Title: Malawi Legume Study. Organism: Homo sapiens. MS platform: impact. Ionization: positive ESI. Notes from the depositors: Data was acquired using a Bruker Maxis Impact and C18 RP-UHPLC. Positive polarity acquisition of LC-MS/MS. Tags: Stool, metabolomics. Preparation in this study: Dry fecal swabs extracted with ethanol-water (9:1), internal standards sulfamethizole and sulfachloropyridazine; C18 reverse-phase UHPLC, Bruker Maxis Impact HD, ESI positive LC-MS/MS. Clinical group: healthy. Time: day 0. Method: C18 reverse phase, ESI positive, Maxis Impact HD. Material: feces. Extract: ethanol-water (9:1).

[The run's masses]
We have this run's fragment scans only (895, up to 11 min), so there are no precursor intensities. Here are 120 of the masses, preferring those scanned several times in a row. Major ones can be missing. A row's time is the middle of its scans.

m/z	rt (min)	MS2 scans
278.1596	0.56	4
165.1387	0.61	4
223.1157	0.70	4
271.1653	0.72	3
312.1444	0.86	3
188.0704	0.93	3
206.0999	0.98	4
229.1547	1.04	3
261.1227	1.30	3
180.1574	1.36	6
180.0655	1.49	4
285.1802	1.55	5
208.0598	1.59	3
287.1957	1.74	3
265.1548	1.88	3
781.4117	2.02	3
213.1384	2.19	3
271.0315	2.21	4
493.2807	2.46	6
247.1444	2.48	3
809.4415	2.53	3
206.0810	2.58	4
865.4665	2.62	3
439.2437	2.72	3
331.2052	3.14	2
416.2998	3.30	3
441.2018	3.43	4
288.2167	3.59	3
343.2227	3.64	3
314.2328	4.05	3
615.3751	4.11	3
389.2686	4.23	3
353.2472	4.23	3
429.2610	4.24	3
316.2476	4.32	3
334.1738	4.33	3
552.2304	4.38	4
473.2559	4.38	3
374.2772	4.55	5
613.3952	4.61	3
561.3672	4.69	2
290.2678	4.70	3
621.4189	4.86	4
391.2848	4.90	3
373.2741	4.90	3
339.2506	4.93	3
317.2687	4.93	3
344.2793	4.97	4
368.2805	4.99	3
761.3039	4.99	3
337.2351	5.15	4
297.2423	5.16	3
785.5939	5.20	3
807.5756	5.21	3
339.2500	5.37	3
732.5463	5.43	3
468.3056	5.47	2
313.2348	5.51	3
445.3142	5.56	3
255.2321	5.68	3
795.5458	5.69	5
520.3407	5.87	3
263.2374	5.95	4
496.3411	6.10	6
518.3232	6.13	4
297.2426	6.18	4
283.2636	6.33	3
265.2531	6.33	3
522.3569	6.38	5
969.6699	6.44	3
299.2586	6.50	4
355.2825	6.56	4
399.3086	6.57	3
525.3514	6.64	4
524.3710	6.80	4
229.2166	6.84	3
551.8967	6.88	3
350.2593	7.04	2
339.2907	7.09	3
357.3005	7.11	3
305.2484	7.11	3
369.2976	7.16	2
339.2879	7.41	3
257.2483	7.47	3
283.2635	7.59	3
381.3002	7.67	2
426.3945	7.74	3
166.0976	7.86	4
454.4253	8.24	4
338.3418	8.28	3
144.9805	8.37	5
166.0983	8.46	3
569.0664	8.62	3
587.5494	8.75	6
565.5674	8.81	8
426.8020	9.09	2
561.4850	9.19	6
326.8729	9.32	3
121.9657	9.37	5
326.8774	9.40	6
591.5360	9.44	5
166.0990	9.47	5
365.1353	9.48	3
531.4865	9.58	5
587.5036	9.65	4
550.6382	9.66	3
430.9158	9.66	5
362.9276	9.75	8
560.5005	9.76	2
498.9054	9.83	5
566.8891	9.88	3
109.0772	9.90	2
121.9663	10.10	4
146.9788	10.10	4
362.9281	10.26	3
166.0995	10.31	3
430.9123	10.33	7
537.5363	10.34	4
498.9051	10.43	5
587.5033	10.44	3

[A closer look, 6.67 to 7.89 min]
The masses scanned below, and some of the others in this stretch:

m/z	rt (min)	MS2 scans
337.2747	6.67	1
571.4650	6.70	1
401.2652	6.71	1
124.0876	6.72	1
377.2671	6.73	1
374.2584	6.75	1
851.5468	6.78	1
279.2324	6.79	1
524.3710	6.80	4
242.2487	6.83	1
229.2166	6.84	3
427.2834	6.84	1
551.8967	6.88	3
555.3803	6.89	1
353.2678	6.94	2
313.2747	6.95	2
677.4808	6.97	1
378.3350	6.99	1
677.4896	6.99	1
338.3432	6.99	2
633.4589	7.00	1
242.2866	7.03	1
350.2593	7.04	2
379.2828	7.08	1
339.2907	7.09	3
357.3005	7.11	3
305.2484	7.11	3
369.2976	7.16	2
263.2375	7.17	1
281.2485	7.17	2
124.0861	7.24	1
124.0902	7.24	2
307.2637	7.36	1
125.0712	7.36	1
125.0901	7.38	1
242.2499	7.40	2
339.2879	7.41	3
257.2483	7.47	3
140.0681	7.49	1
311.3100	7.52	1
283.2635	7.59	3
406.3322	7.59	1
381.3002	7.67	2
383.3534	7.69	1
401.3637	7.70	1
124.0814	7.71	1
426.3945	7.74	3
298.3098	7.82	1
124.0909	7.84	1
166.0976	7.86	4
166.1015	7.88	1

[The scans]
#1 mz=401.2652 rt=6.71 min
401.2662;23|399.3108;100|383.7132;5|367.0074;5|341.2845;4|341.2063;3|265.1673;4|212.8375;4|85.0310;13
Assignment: Ion formula C23H38NaO4+; adduct and structure open. Another ion of the same compound would help confirm this. Some main peaks are unassigned, so the spectrum may be mixed.

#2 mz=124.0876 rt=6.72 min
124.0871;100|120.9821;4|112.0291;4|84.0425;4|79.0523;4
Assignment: Ion formula probably C6H10N3+.

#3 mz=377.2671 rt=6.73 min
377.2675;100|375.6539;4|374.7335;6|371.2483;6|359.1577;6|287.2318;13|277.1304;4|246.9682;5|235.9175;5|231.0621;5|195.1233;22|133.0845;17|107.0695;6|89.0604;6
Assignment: Ion formula probably C23H37O4+. A better scan would help confirm this.

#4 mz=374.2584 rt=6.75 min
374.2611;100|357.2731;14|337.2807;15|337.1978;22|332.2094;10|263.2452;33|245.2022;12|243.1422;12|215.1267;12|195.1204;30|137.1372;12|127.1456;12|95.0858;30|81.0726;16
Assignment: Mass differences fit C3H6 to 332.2094. Fragments with one fitting formula: 95.0858 C7H11+. No confident formula. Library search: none.

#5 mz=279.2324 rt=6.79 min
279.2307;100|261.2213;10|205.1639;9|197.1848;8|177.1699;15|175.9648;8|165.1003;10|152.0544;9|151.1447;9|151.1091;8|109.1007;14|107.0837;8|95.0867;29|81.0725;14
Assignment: Mass differences fit H2O to 261.2213. Ion formula C18H31O2+; adduct and structure open.

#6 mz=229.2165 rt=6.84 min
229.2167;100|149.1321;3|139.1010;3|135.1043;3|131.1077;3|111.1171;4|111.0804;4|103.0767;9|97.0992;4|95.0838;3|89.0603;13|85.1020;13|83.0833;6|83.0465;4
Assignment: Ion formula C14H29O2+; adduct and structure open.

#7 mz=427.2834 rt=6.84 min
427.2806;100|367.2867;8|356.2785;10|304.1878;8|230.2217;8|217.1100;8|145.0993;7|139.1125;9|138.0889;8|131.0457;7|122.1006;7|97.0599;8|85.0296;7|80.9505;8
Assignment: Ion formula probably C25H40NaO4+. A better scan would help confirm this.

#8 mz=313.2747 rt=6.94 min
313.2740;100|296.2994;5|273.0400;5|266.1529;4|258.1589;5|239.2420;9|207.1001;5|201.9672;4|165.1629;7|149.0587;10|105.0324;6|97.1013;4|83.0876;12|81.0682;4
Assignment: Ion formula probably C19H37O3+. A better scan would help confirm this.

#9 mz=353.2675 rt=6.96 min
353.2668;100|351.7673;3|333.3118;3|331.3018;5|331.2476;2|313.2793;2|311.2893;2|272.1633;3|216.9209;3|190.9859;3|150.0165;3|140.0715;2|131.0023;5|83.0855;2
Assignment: Ion formula probably C21H37O4+. A better scan would help confirm this.

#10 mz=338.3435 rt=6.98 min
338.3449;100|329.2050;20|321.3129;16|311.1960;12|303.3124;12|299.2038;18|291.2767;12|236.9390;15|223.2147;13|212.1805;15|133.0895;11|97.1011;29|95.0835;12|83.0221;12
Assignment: Ion formula probably C22H44NO+.

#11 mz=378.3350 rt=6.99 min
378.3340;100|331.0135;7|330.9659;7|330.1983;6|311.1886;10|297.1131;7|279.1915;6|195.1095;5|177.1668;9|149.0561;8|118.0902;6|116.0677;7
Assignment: Ion formula C22H45NNaO2+; adduct and structure open. Another ion of the same compound would help confirm this.

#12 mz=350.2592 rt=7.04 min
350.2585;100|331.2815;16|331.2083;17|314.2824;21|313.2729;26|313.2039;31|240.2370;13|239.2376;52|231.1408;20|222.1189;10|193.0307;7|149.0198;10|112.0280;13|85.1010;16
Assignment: Mass differences fit HCl to 314.2824. Fragments with one fitting formula: 85.1010 C6H13+. No confident formula. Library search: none.

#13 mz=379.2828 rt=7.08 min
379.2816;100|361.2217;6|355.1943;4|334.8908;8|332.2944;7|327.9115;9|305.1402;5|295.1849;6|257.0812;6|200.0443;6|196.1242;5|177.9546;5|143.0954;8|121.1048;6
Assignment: Ion formula probably C23H39O4+. A better scan would help confirm this.

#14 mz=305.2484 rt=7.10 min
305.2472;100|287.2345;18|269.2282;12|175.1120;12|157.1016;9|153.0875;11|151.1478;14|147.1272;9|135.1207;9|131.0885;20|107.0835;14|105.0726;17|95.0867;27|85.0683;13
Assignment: Mass differences fit 2 H2O to 269.2282. Ion formula C20H33O2+; adduct and structure open.

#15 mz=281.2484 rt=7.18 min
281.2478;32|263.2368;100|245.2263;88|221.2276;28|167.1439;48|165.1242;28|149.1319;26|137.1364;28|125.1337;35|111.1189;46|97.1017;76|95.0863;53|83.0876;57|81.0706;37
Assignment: Mass differences fit H2O to 263.2368, 2 H2O to 245.2263, C2H4O2 to 221.2276. Assigned product ions: 263.2368 C18H31O+, 245.2263 C18H29+, 97.1017 C7H13+. Ion C18H33O2+, likely [M+H]+ of C18H32O2; structure open. Estimated probability 0.81. Likely class: Fatty Acyls.

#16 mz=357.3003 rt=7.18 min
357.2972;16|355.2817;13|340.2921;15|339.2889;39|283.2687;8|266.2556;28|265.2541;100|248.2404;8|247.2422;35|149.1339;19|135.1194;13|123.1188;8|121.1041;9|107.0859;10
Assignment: Mass differences fit H2O to 339.2889. Ion C21H41O4+, likely [M+H]+ of C21H40O4; structure open. A better scan would help confirm this. Estimated probability 0.86.

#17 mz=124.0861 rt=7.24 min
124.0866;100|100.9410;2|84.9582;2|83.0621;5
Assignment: Ion formula probably C6H10N3+. A better scan would help confirm this.

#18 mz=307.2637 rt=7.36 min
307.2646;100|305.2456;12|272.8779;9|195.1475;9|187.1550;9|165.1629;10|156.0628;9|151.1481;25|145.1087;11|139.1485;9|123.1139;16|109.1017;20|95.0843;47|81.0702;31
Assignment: Ion formula C20H35O2+; adduct and structure open.

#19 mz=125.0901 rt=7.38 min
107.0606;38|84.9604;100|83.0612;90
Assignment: Ion formula probably C6H10N3+. What was isolated is the M+1 isotope of that ion. Estimated probability 0.69.

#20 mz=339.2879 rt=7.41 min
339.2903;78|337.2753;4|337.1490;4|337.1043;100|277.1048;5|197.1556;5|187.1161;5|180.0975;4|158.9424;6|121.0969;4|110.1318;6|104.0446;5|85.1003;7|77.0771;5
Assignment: Ion formula probably C21H39O3+. A better scan would help confirm this.

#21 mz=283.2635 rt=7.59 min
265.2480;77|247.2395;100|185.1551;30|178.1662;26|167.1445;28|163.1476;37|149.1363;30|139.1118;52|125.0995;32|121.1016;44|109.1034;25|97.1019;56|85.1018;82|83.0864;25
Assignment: Ion formula C18H35O2+; adduct and structure open.

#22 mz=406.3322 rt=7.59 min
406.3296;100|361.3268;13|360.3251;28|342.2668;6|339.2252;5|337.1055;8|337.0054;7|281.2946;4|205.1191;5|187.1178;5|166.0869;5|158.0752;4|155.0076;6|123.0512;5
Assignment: Mass differences fit CH2O2 to 360.3251. Ion formula probably C25H44NO3+.

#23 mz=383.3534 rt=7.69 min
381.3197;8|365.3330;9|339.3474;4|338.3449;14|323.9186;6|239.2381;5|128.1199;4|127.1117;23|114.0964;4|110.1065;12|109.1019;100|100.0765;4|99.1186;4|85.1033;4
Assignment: Ion C24H47O3+, likely [M+H]+ of C24H46O3; structure open. Estimated probability 0.86.

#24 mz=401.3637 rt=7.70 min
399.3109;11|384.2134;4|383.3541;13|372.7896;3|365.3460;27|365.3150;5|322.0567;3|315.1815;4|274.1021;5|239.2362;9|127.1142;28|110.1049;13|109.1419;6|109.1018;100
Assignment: Mass differences fit H2O to 383.3541. Ion formula probably C24H49O4+. Another ion of the same compound would help confirm this. Estimated probability 0.84.

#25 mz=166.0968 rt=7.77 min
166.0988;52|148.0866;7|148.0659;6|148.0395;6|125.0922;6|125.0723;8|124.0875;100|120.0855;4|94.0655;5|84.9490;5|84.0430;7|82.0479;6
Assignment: Ion C8H12N3O+, likely [M+H]+ of C8H11N3O; structure open. A better scan would help confirm this. Estimated probability 0.83.

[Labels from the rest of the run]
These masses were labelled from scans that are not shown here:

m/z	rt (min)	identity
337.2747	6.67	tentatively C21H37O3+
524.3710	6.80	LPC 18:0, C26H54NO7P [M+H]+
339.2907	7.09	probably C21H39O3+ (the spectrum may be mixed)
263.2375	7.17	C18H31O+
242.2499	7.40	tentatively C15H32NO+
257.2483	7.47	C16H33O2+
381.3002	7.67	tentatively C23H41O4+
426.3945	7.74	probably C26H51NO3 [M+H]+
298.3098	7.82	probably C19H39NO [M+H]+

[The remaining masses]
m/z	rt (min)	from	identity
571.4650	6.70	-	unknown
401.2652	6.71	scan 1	probably C23H38NaO4+ (the spectrum may be mixed)
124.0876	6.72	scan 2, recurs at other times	tentatively C6H10N3+ (perhaps background, or a peak's tail)
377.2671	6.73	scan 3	tentatively C23H37O4+
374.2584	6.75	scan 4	unknown
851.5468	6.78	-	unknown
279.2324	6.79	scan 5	probably C18H31O2+
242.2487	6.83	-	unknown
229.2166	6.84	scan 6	probably C14H29O2+
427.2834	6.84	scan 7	tentatively C25H40NaO4+
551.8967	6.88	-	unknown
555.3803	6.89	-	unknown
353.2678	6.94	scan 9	tentatively C21H37O4+
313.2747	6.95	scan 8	tentatively C19H37O3+
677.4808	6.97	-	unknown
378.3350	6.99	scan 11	probably C22H45NNaO2+
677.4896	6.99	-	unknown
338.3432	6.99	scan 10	tentatively C22H44NO+
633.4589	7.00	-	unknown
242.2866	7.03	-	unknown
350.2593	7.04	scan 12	unknown
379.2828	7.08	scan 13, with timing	tentatively C23H39O4+, though it may just be [M+Na]+ of the molecule that gives 357.3005 (C21H40O4)
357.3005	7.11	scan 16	probably C21H40O4 [M+H]+
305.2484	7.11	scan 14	probably C20H33O2+
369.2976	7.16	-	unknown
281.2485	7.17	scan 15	probably C18H32O2 [M+H]+
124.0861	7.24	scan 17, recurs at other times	tentatively C6H10N3+ (perhaps background, or a peak's tail)
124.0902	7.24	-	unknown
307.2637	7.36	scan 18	probably C20H35O2+
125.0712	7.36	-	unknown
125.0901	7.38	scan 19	perhaps an isotope peak of C6H10N3+
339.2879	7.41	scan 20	tentatively C21H39O3+
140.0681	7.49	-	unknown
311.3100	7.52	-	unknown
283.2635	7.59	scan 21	probably C18H35O2+
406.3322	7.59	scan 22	tentatively C25H44NO3+
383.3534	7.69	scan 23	probably C24H46O3 [M+H]+
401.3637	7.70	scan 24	tentatively C24H49O4+
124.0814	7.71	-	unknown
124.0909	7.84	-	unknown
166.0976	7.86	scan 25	probably C8H11N3O [M+H]+
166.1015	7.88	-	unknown